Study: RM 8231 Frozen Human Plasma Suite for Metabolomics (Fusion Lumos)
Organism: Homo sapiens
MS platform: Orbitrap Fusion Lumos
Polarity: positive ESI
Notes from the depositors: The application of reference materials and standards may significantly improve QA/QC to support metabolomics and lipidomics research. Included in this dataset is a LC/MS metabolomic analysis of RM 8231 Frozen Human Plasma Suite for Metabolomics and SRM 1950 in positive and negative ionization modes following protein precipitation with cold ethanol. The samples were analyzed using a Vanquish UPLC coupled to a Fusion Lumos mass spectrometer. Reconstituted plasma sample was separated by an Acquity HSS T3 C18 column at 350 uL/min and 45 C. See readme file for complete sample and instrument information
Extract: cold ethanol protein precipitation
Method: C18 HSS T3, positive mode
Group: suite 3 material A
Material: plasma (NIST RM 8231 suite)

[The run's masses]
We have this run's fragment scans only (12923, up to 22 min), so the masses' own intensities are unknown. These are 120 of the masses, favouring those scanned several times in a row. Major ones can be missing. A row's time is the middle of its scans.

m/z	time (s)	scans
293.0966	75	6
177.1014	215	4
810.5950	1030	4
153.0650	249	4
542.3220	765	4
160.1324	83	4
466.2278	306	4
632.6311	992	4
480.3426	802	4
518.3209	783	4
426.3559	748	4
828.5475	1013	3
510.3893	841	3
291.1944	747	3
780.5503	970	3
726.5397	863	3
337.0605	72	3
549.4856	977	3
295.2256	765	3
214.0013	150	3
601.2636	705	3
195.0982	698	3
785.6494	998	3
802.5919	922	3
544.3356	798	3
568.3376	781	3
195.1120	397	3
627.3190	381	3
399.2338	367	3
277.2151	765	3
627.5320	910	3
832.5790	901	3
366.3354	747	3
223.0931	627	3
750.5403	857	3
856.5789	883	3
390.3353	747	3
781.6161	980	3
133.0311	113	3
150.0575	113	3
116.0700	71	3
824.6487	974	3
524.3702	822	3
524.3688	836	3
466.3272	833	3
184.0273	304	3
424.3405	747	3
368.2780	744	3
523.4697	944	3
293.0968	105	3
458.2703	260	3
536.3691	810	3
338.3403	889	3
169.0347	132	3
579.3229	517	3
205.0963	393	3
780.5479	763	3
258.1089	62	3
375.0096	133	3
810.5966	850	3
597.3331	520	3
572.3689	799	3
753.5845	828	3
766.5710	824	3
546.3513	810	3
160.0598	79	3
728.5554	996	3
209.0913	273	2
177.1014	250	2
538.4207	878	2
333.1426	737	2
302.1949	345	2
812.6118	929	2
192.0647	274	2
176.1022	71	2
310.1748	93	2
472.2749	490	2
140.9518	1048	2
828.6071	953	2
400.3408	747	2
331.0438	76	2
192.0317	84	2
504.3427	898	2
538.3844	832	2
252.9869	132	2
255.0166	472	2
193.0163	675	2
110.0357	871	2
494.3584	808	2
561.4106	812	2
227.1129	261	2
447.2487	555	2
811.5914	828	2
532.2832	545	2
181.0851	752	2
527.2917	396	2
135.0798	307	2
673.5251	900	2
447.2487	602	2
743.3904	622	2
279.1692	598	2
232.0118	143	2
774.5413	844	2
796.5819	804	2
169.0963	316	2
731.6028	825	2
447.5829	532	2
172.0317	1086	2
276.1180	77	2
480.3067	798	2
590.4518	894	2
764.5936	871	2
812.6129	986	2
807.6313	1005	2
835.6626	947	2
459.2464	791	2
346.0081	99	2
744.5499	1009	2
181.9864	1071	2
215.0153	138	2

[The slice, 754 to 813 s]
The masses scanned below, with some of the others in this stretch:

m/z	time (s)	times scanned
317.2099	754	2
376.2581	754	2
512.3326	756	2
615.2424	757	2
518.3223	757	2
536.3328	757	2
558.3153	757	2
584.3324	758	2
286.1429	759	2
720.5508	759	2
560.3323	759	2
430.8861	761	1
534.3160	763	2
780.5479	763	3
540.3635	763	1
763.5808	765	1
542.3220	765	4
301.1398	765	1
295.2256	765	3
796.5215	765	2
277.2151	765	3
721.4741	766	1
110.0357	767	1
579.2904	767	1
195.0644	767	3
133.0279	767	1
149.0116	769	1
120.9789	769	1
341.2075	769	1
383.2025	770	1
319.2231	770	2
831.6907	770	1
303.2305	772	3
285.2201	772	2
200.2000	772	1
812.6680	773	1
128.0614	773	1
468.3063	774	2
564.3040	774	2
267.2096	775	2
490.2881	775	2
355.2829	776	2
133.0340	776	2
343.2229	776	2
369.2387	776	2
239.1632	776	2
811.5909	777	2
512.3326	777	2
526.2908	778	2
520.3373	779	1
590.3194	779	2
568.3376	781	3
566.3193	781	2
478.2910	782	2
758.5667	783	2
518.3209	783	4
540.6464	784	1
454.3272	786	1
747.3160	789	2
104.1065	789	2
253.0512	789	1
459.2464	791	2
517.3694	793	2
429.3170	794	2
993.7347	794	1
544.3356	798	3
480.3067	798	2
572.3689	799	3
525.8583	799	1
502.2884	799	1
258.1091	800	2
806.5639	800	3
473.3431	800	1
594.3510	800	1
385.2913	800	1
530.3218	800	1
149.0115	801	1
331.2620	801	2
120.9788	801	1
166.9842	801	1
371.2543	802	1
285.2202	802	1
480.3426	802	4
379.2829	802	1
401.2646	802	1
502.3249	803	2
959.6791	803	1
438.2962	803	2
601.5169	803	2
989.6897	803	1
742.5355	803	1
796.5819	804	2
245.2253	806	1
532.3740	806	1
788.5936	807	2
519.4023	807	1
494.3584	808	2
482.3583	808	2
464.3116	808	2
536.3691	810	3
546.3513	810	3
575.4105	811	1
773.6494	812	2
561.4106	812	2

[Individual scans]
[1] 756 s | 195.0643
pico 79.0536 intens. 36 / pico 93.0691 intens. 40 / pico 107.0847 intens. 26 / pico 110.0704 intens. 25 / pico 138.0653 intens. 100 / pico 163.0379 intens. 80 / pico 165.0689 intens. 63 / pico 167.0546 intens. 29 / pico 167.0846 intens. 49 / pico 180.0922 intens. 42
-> Ion formula C10H11O4+; adduct and structure open.

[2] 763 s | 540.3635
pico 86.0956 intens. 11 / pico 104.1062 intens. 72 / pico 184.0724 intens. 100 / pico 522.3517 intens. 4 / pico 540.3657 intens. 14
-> Likely formula C26H54NO8P ([M+H]+, ion C26H55NO8P+). Likely class: Glycerophospholipids.
Peak assignments: 540.3657 = C26H55NO8P+ (precursor); 522.3517 = C26H53NO7P+ loss of H2O; 184.0724 = C5H15NO4P+; 104.1062 = C5H14NO+; 86.0956 = C5H12N+

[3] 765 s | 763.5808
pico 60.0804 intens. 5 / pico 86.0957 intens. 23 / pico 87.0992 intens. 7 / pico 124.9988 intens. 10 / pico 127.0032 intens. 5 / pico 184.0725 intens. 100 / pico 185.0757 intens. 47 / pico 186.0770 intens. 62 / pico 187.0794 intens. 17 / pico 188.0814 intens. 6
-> By mass alone: 86.0957 C5H12N+, 60.0804 C3H10N+.

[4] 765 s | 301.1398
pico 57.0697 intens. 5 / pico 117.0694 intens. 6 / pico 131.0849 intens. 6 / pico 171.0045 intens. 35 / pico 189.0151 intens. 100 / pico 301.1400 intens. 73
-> Likely MEHP, CCCCC(CC)COC(=O)c1ccccc1C(=O)O or a close isomer (C16H22O4, [M+Na]+). Likely class: Benzene and substituted derivatives.
Peak assignments: 301.1400 = C16H22NaO4+ (precursor); 189.0151 = C8H6NaO4+; 131.0849 = C10H11+; 117.0694 = C9H9+; 57.0697 = C4H9+
Chance of each structure for C16H22O4 [M+Na]+: MEHP, CCCCC(CC)COC(=O)c1ccccc1C(=O)O 42%; Octyl hydrogen phthalate, CCCCCCCCOC(=O)c1ccccc1C(=O)O 3%; Dibutyl phthalate, CCCCOC(=O)c1ccccc1C(=O)OCCCC 3%; other 52%

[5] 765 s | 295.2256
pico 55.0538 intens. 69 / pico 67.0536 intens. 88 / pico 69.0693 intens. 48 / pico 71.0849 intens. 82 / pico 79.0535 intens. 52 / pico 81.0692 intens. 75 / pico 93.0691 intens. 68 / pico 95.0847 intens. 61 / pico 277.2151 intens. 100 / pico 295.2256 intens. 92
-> Ion formula C18H31O3+; adduct and structure open.
Peak assignments: 295.2256 = C18H31O3+ (precursor); 277.2151 = C18H29O2+ loss of H2O; 95.0847 = C7H11+; 93.0691 = C7H9+; 81.0692 = C6H9+; 79.0535 = C6H7+; 71.0849 = C5H11+; 69.0693 = C5H9+; 67.0536 = C5H7+; 55.0538 = C4H7+

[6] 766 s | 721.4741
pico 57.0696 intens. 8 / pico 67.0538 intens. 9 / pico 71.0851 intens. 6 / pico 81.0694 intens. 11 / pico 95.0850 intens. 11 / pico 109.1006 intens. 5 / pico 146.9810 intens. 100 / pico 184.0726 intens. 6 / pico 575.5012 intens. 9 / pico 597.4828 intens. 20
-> Ion formula C39H71NaO8P+; adduct and structure open. This ion alone may not settle the call.
Peak assignments: 597.4828 = C37H66NaO4+; 146.9810 = C2H5NaO4P+; 109.1006 = C8H13+; 95.0850 = C7H11+; 81.0694 = C6H9+; 71.0851 = C5H11+; 67.0538 = C5H7+; 57.0696 = C4H9+

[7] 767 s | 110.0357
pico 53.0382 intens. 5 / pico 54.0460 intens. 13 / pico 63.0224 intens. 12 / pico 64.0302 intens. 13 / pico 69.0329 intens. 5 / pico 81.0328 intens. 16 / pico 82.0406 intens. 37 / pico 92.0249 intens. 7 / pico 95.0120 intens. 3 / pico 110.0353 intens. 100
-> Mass differences fit H2O to 92.0249, CO to 82.0406, CH2O2 to 64.0302. By mass alone: 95.0120 C5H3O2+, 81.0328 C5H5O+, 69.0329 C4H5O+, 63.0224 C5H3+, 53.0382 C4H5+.

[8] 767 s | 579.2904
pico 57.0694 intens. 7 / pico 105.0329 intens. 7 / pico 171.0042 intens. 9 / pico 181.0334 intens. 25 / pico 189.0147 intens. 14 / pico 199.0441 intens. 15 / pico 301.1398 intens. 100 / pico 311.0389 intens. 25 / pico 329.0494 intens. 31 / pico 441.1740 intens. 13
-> Tentative composition C32H44NaO8+.
Peak assignments: 301.1398 = C16H22NaO4+; 199.0441 = C5H11O8+; 189.0147 = C8H6NaO4+; 181.0334 = C5H9O7+; 105.0329 = C7H5O+; 57.0694 = C4H9+

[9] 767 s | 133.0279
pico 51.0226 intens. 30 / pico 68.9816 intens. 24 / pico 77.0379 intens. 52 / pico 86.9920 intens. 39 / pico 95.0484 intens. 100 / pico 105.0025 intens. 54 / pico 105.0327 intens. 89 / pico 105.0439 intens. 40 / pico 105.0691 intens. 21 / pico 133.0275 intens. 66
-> Ion formula C8H5O2+; adduct and structure open. A better scan would help confirm this. Some main peaks are unassigned, so the spectrum may be mixed.

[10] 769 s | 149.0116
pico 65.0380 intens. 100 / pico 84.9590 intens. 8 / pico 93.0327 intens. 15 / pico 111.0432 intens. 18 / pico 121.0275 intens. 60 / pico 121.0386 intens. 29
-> Reads as calcium adduct ion (CaC3H9O4+). A better scan would help confirm this.

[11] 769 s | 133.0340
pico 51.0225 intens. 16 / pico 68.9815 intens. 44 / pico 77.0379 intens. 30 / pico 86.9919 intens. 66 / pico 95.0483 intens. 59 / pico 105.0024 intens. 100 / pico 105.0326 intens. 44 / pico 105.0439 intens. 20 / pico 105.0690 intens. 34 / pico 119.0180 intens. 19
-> Reads as magnesium adduct ion (MgC3H9O4+).

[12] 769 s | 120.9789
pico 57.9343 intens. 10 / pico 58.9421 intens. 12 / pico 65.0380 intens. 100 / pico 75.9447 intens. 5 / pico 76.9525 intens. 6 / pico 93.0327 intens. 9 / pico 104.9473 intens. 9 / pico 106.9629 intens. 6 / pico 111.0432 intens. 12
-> Reads as inorganic or metal-containing ion. A better scan would help confirm this.

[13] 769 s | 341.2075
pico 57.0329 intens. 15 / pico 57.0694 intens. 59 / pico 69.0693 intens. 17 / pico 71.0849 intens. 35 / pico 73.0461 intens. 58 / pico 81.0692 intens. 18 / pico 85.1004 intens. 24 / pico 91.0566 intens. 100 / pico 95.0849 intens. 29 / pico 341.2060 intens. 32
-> Likely formula C20H30O3 ([M+Na]+, ion C20H30NaO3+). This ion alone may not settle the call.
Peak assignments: 341.2060 = C20H30NaO3+ (precursor); 95.0849 = C7H11+; 85.1004 = C6H13+; 81.0692 = C6H9+; 71.0849 = C5H11+; 69.0693 = C5H9+; 57.0694 = C4H9+; 57.0329 = C3H5O+

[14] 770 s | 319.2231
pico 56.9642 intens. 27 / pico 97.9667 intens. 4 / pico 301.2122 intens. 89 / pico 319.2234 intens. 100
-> Likely formula C18H32O3 ([M+Na]+, ion C18H32NaO3+).
Peak assignments: 319.2234 = C18H32NaO3+ (precursor); 301.2122 = C18H30NaO2+ loss of H2O

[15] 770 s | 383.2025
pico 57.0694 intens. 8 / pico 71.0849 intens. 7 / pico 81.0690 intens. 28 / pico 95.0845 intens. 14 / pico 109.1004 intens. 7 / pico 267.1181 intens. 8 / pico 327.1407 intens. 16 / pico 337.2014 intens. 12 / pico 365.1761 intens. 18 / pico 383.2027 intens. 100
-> Tentatively Tributyl citrate, CCCCOC(=O)CC(O)(CC(=O)OCCCC)C(=O)OCCCC (C18H32O7, [M+Na]+). A better scan would help confirm this.
Peak assignments: 383.2027 = C18H32NaO7+ (precursor); 267.1181 = C12H20NaO5+; 109.1004 = C8H13+; 95.0845 = C7H11+; 81.0690 = C6H9+; 71.0849 = C5H11+; 57.0694 = C4H9+
Chance of each structure for C18H32O7 [M+Na]+: Tributyl citrate, CCCCOC(=O)CC(O)(CC(=O)OCCCC)C(=O)OCCCC 52%; other 48%

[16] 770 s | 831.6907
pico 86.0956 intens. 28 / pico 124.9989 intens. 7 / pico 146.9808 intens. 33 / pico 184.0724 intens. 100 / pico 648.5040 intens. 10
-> Tentative composition C47H96N2O7P+. This ion alone may not settle the call.
Peak assignments: 184.0724 = C5H15NO4P+; 124.9989 = C2H6O4P+; 86.0956 = C5H12N+

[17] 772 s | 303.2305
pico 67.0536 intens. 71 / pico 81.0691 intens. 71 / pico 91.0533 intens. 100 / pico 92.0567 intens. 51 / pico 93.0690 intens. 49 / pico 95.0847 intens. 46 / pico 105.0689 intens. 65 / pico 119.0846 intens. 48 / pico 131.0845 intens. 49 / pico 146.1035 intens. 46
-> Ion formula C20H31O2+; adduct and structure open. Some main peaks are unassigned, so the spectrum may be mixed.

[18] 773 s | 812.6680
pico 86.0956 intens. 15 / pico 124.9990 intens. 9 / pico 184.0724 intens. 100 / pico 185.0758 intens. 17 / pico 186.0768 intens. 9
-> Probably SM 42:3;O2, C47H91N2O6P, as [M+H]+. The selected precursor is its M+1 isotope peak.

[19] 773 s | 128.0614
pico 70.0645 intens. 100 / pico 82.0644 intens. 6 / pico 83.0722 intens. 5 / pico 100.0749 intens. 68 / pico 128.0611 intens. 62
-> Unassigned.

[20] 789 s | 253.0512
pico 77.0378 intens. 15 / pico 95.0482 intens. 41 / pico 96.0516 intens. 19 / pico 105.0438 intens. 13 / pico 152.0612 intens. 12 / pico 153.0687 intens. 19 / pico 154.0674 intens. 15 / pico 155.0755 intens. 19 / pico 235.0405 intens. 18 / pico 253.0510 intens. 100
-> Mass differences fit H2O to 235.0405. By mass alone: 95.0482 C6H7O+, 77.0378 C6H5+.

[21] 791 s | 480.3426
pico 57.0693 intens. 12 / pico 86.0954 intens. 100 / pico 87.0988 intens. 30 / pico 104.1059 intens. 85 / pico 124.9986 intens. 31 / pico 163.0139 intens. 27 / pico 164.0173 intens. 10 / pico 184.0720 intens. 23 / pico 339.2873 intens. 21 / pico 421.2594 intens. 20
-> C24H50NO6P, [M+H]+: LPC O-16:1 or an isomer (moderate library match). Class: ether lysophosphatidylcholine.
Peak assignments: 339.2873 = C21H39O3+; 184.0720 = C5H15NO4P+; 124.9986 = C2H6O4P+; 104.1059 = C5H14NO+; 86.0954 = C5H12N+; 57.0693 = C4H9+

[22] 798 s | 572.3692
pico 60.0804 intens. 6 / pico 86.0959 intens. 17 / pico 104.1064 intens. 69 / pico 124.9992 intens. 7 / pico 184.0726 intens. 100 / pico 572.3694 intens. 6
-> Lipid: LPC 22:4 (C30H54NO7P, [M+H]+).
Peak assignments: 572.3694 = C30H55NO7P+ (precursor); 184.0726 = C5H15NO4P+; 124.9992 = C2H6O4P+; 104.1064 = C5H14NO+; 86.0959 = C5H12N+; 60.0804 = C3H10N+

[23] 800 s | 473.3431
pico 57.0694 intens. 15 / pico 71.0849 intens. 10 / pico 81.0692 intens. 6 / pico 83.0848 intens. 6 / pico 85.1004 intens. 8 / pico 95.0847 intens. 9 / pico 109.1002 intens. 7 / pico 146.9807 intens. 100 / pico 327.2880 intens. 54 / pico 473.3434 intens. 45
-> Tentative composition C24H50NaO7+. This ion alone may not settle the call.

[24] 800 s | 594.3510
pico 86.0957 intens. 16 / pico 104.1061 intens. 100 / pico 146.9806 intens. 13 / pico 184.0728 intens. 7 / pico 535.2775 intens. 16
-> Comes out with scan 22, and together they fit one molecule, C30H54NO7P, as [M+H]+ there and [M+Na]+ here. A weak lead: LPC 22:4, C30H54NO7P, [M+Na]+.
Peak assignments: 146.9806 = C2H5NaO4P+; 104.1061 = C5H14NO+; 86.0957 = C5H12N+

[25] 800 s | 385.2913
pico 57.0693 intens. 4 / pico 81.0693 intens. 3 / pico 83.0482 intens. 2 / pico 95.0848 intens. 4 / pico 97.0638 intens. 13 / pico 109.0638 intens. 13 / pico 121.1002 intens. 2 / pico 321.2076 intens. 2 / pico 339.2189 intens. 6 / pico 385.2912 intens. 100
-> Tentative composition C22H41O5+.
Peak assignments: 385.2912 = C22H41O5+ (precursor); 121.1002 = C9H13+; 109.0638 = C7H9O+; 97.0638 = C6H9O+; 95.0848 = C7H11+; 83.0482 = C5H7O+; 81.0693 = C6H9+; 57.0693 = C4H9+

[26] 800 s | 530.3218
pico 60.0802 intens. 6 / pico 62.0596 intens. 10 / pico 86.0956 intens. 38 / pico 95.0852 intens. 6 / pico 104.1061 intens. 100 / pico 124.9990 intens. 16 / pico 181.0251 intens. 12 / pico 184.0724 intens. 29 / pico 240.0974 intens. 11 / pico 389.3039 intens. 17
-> Tentative composition C27H49NO7P+. Likely class: Glycerophospholipids.
Peak assignments: 240.0974 = C8H19NO5P+; 184.0724 = C5H15NO4P+; 181.0251 = C5H10O5P+; 124.9990 = C2H6O4P+; 104.1061 = C5H14NO+; 95.0852 = C7H11+; 86.0956 = C5H12N+; 62.0596 = C2H8NO+; 60.0802 = C3H10N+

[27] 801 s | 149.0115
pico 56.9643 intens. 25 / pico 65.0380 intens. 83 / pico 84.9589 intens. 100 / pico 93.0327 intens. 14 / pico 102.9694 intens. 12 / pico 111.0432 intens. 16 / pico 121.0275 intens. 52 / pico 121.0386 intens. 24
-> Reads as calcium adduct ion (CaC3H9O4+). A better scan would help confirm this.

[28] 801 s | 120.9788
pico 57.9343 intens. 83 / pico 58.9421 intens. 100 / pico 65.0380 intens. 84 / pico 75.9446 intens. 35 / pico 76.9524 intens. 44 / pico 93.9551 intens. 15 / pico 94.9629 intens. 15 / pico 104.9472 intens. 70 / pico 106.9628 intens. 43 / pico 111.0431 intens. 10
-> Reads as inorganic or metal-containing ion.

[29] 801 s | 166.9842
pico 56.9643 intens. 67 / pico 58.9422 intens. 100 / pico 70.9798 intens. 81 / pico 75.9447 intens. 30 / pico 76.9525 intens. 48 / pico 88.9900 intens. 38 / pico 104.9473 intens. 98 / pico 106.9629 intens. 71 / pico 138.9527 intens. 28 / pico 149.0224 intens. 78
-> Reads as inorganic or metal-containing ion.

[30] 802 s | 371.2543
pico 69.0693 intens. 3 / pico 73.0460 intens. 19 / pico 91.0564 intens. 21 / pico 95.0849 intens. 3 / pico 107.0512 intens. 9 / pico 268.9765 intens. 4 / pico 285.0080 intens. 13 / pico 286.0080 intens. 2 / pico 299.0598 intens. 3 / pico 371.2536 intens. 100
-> Reads as siloxane background ion.

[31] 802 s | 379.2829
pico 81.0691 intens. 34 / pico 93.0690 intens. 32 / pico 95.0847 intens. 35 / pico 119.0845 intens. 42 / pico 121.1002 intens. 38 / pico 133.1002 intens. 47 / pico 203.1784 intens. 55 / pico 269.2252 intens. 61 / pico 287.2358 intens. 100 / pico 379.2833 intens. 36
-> Ion formula C23H39O4+; adduct and structure open. Likely class: Glycerolipids.
Peak assignments: 379.2833 = C23H39O4+ (precursor); 269.2252 = C20H29+; 203.1784 = C15H23+; 133.1002 = C10H13+; 121.1002 = C9H13+; 119.0845 = C9H11+; 95.0847 = C7H11+; 93.0690 = C7H9+; 81.0691 = C6H9+

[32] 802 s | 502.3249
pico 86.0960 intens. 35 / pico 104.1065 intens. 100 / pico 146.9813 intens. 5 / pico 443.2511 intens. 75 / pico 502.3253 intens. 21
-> Appears at about the same time as scan 21, and the two masses fit one molecule, C24H50NO6P, as [M+H]+ there and [M+Na]+ here. That would make the ion C24H50NNaO6P+.
Peak assignments: 502.3253 = C24H50NNaO6P+ (precursor); 443.2511 = C21H41NaO6P+ loss of C3H9N; 146.9813 = C2H5NaO4P+; 104.1065 = C5H14NO+; 86.0960 = C5H12N+

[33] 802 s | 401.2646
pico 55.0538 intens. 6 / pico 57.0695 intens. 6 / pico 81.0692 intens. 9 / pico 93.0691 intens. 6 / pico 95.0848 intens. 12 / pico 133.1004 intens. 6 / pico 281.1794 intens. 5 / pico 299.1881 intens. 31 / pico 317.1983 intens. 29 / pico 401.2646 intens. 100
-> Ion formula C23H38NaO4+; adduct and structure open. Likely class: Glycerolipids. This ion alone may not settle the call.
Peak assignments: 401.2646 = C23H38NaO4+ (precursor); 133.1004 = C10H13+; 95.0848 = C7H11+; 93.0691 = C7H9+; 81.0692 = C6H9+; 57.0695 = C4H9+; 55.0538 = C4H7+

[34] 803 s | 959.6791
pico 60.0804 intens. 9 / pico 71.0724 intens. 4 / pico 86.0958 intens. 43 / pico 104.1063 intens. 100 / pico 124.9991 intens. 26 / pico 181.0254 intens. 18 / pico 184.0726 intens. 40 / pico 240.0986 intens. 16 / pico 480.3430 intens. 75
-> Elutes with scan 21, and together they fit one molecule, C24H50NO6P, as [M+H]+ there and [2M+H]+ here. The ion is then C48H101N2O12P2+.
Peak assignments: 480.3430 = C31H46NO3+; 240.0986 = C8H19NO5P+; 184.0726 = C5H15NO4P+; 181.0254 = C5H10O5P+; 124.9991 = C2H6O4P+; 104.1063 = C5H14NO+; 86.0958 = C5H12N+; 60.0804 = C3H10N+

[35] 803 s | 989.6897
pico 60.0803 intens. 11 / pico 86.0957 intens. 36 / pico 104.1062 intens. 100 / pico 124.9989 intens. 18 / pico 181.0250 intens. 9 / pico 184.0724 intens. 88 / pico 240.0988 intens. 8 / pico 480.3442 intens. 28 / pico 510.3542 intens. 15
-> By mass alone: 104.1062 C5H14NO+, 86.0957 C5H12N+, 60.0803 C3H10N+.

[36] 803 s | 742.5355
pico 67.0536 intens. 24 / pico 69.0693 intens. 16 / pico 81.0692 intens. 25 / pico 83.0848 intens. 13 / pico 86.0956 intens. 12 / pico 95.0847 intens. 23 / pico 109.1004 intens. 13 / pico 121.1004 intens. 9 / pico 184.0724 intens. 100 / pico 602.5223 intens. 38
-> Tentative composition C41H77NO8P+.
Peak assignments: 602.5223 = C35H73NO4P+; 184.0724 = C5H15NO4P+; 121.1004 = C9H13+; 109.1004 = C8H13+; 95.0847 = C7H11+; 86.0956 = C5H12N+; 83.0848 = C6H11+; 81.0692 = C6H9+; 69.0693 = C5H9+; 67.0536 = C5H7+

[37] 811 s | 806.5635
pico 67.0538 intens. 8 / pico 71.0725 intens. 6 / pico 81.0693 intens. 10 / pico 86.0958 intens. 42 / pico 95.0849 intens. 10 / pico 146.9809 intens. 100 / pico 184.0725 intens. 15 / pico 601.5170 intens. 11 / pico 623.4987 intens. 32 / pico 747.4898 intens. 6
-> Likely formula C44H82NO8P ([M+Na]+, ion C44H82NNaO8P+). Likely class: Glycerophospholipids.
Peak assignments: 747.4898 = C41H73NaO8P+ loss of C3H9N; 623.4987 = C41H67O4+; 601.5170 = C42H67NO+•; 146.9809 = C2H5NaO4P+; 95.0849 = C7H11+; 86.0958 = C5H12N+; 81.0693 = C6H9+; 67.0538 = C5H7+

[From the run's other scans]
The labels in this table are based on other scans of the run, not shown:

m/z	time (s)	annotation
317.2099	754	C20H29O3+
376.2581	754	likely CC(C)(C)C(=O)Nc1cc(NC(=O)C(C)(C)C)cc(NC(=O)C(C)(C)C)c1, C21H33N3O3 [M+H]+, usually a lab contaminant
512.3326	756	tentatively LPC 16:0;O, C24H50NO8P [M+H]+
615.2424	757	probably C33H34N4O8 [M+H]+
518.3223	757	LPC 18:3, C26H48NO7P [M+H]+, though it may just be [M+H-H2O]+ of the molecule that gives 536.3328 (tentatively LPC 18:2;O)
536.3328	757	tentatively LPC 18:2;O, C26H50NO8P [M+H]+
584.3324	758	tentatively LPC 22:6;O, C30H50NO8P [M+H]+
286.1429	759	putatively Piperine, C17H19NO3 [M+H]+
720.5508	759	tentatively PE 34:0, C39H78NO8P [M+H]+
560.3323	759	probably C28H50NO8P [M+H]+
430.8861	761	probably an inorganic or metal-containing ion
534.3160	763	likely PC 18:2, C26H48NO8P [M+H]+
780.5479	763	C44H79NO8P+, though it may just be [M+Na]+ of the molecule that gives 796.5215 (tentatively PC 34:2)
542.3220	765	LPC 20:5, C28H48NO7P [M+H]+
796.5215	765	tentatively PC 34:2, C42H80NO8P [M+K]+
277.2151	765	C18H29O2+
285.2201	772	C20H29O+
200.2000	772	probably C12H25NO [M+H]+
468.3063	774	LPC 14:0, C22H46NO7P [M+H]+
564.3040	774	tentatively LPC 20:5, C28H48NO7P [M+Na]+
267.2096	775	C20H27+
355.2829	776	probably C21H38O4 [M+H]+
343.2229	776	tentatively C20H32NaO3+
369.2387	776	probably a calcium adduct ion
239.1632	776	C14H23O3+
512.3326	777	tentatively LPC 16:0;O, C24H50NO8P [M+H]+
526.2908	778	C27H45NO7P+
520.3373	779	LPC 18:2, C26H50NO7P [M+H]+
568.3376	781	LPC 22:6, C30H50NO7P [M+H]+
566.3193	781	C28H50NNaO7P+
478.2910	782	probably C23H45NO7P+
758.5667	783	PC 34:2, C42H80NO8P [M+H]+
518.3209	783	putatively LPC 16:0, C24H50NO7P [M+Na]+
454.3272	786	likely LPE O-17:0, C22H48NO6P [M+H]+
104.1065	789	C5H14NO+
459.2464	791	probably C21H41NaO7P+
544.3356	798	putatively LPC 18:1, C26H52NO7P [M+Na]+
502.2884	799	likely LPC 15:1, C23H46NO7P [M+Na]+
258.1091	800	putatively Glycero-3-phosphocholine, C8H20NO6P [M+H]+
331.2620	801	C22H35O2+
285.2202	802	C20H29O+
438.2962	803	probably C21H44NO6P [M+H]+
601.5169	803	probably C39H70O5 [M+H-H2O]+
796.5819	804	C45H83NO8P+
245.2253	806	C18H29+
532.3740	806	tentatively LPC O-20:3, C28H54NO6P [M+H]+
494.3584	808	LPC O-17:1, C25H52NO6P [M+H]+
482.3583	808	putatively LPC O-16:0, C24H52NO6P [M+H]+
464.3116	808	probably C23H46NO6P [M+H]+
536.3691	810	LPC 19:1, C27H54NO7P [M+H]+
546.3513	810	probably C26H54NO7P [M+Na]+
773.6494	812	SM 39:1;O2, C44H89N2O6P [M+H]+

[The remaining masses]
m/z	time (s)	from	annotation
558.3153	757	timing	probably [M+Na]+ of the molecule that gives 536.3328 (tentatively LPC 18:2;O)
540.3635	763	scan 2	probably C26H54NO8P [M+H]+
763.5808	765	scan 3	unknown
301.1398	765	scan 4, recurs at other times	likely MEHP or an isomer, C16H22O4 [M+Na]+, usually a lab contaminant (perhaps background, or a peak's tail)
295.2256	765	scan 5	C18H31O3+
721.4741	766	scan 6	probably C39H71NaO8P+
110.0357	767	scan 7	unknown
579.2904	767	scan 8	tentatively C32H44NaO8+
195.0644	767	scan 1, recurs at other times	probably C10H11O4+ (perhaps background, or a peak's tail)
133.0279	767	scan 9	probably C8H5O2+ (the spectrum may be mixed)
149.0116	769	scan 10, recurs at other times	probably a calcium adduct ion (perhaps background, or a peak's tail)
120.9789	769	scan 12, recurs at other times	probably an inorganic or metal-containing ion (perhaps background, or a peak's tail)
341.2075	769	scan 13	probably C20H30O3 [M+Na]+
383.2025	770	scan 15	tentatively Tributyl citrate, C18H32O7 [M+Na]+, usually a lab contaminant
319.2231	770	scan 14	probably C18H32O3 [M+Na]+
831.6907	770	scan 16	tentatively C47H96N2O7P+
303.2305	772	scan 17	probably C20H31O2+ (the spectrum may be mixed)
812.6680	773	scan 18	perhaps an isotope peak of C47H92N2O6P+
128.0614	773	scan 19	unknown
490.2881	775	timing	probably [M+Na]+ of the molecule that gives 468.3063 (LPC 14:0)
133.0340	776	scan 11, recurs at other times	probably a magnesium adduct ion (perhaps background, or a peak's tail)
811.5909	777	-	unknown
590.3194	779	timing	probably [M+Na]+ of the molecule that gives 568.3376 (LPC 22:6)
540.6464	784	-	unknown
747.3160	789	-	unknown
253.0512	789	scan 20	unknown
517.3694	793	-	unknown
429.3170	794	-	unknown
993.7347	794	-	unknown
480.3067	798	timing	probably [M+H]+ of the molecule that gives 502.2884 (likely LPC 15:1)
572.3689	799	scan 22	LPC 22:4, C30H54NO7P [M+H]+
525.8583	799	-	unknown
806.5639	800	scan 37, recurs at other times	probably C44H82NO8P [M+Na]+ (perhaps background, or a peak's tail)
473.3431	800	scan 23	tentatively C24H50NaO7+
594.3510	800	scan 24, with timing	probably [M+Na]+ of the molecule that gives 572.3689 (LPC 22:4)
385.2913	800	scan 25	tentatively C22H41O5+
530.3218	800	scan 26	tentatively C27H49NO7P+
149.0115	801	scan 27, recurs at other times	probably a calcium adduct ion (perhaps background, or a peak's tail)
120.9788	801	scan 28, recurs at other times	probably an inorganic or metal-containing ion (perhaps background, or a peak's tail)
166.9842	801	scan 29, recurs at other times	probably an inorganic or metal-containing ion (perhaps background, or a peak's tail)
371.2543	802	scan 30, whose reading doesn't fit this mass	unknown
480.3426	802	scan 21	tentatively LPC O-16:1 or an isomer, C24H50NO6P [M+H]+
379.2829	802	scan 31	C23H39O4+
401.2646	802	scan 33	probably C23H38NaO4+
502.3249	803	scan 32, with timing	probably [M+Na]+ of the molecule that gives 480.3426 (tentatively LPC O-16:1 or an isomer)
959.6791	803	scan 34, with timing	probably [2M+H]+ of the molecule that gives 480.3426 (tentatively LPC O-16:1 or an isomer)
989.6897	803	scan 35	unknown
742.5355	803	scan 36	tentatively C41H77NO8P+
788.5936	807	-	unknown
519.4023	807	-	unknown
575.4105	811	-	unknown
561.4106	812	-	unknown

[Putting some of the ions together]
- At 757 s, 2 masses probably come from one molecule, tentatively LPC 18:2;O (C26H50NO8P): 536.3328 [M+H]+ and 558.3153 [M+Na]+.
- At 774 s, 2 masses probably come from one molecule, LPC 14:0 (C22H46NO7P): 468.3063 [M+H]+ and 490.2881 [M+Na]+.
- At 781 s, 2 masses probably come from one molecule, LPC 22:6 (C30H50NO7P): 568.3376 [M+H]+ and 590.3194 [M+Na]+.
- At 799 s, 2 masses probably come from one molecule, LPC 22:4 (C30H54NO7P): 572.3689 [M+H]+ and 594.3510 [M+Na]+.
- At 799 s, 2 masses probably come from one molecule, likely LPC 15:1 (C23H46NO7P): 502.2884 [M+Na]+ and 480.3067 [M+H]+.
- At 802 s, 3 masses probably come from one molecule, tentatively LPC O-16:1 or an isomer (C24H50NO6P): 480.3426 [M+H]+, 502.3249 [M+Na]+ and 959.6791 [2M+H]+.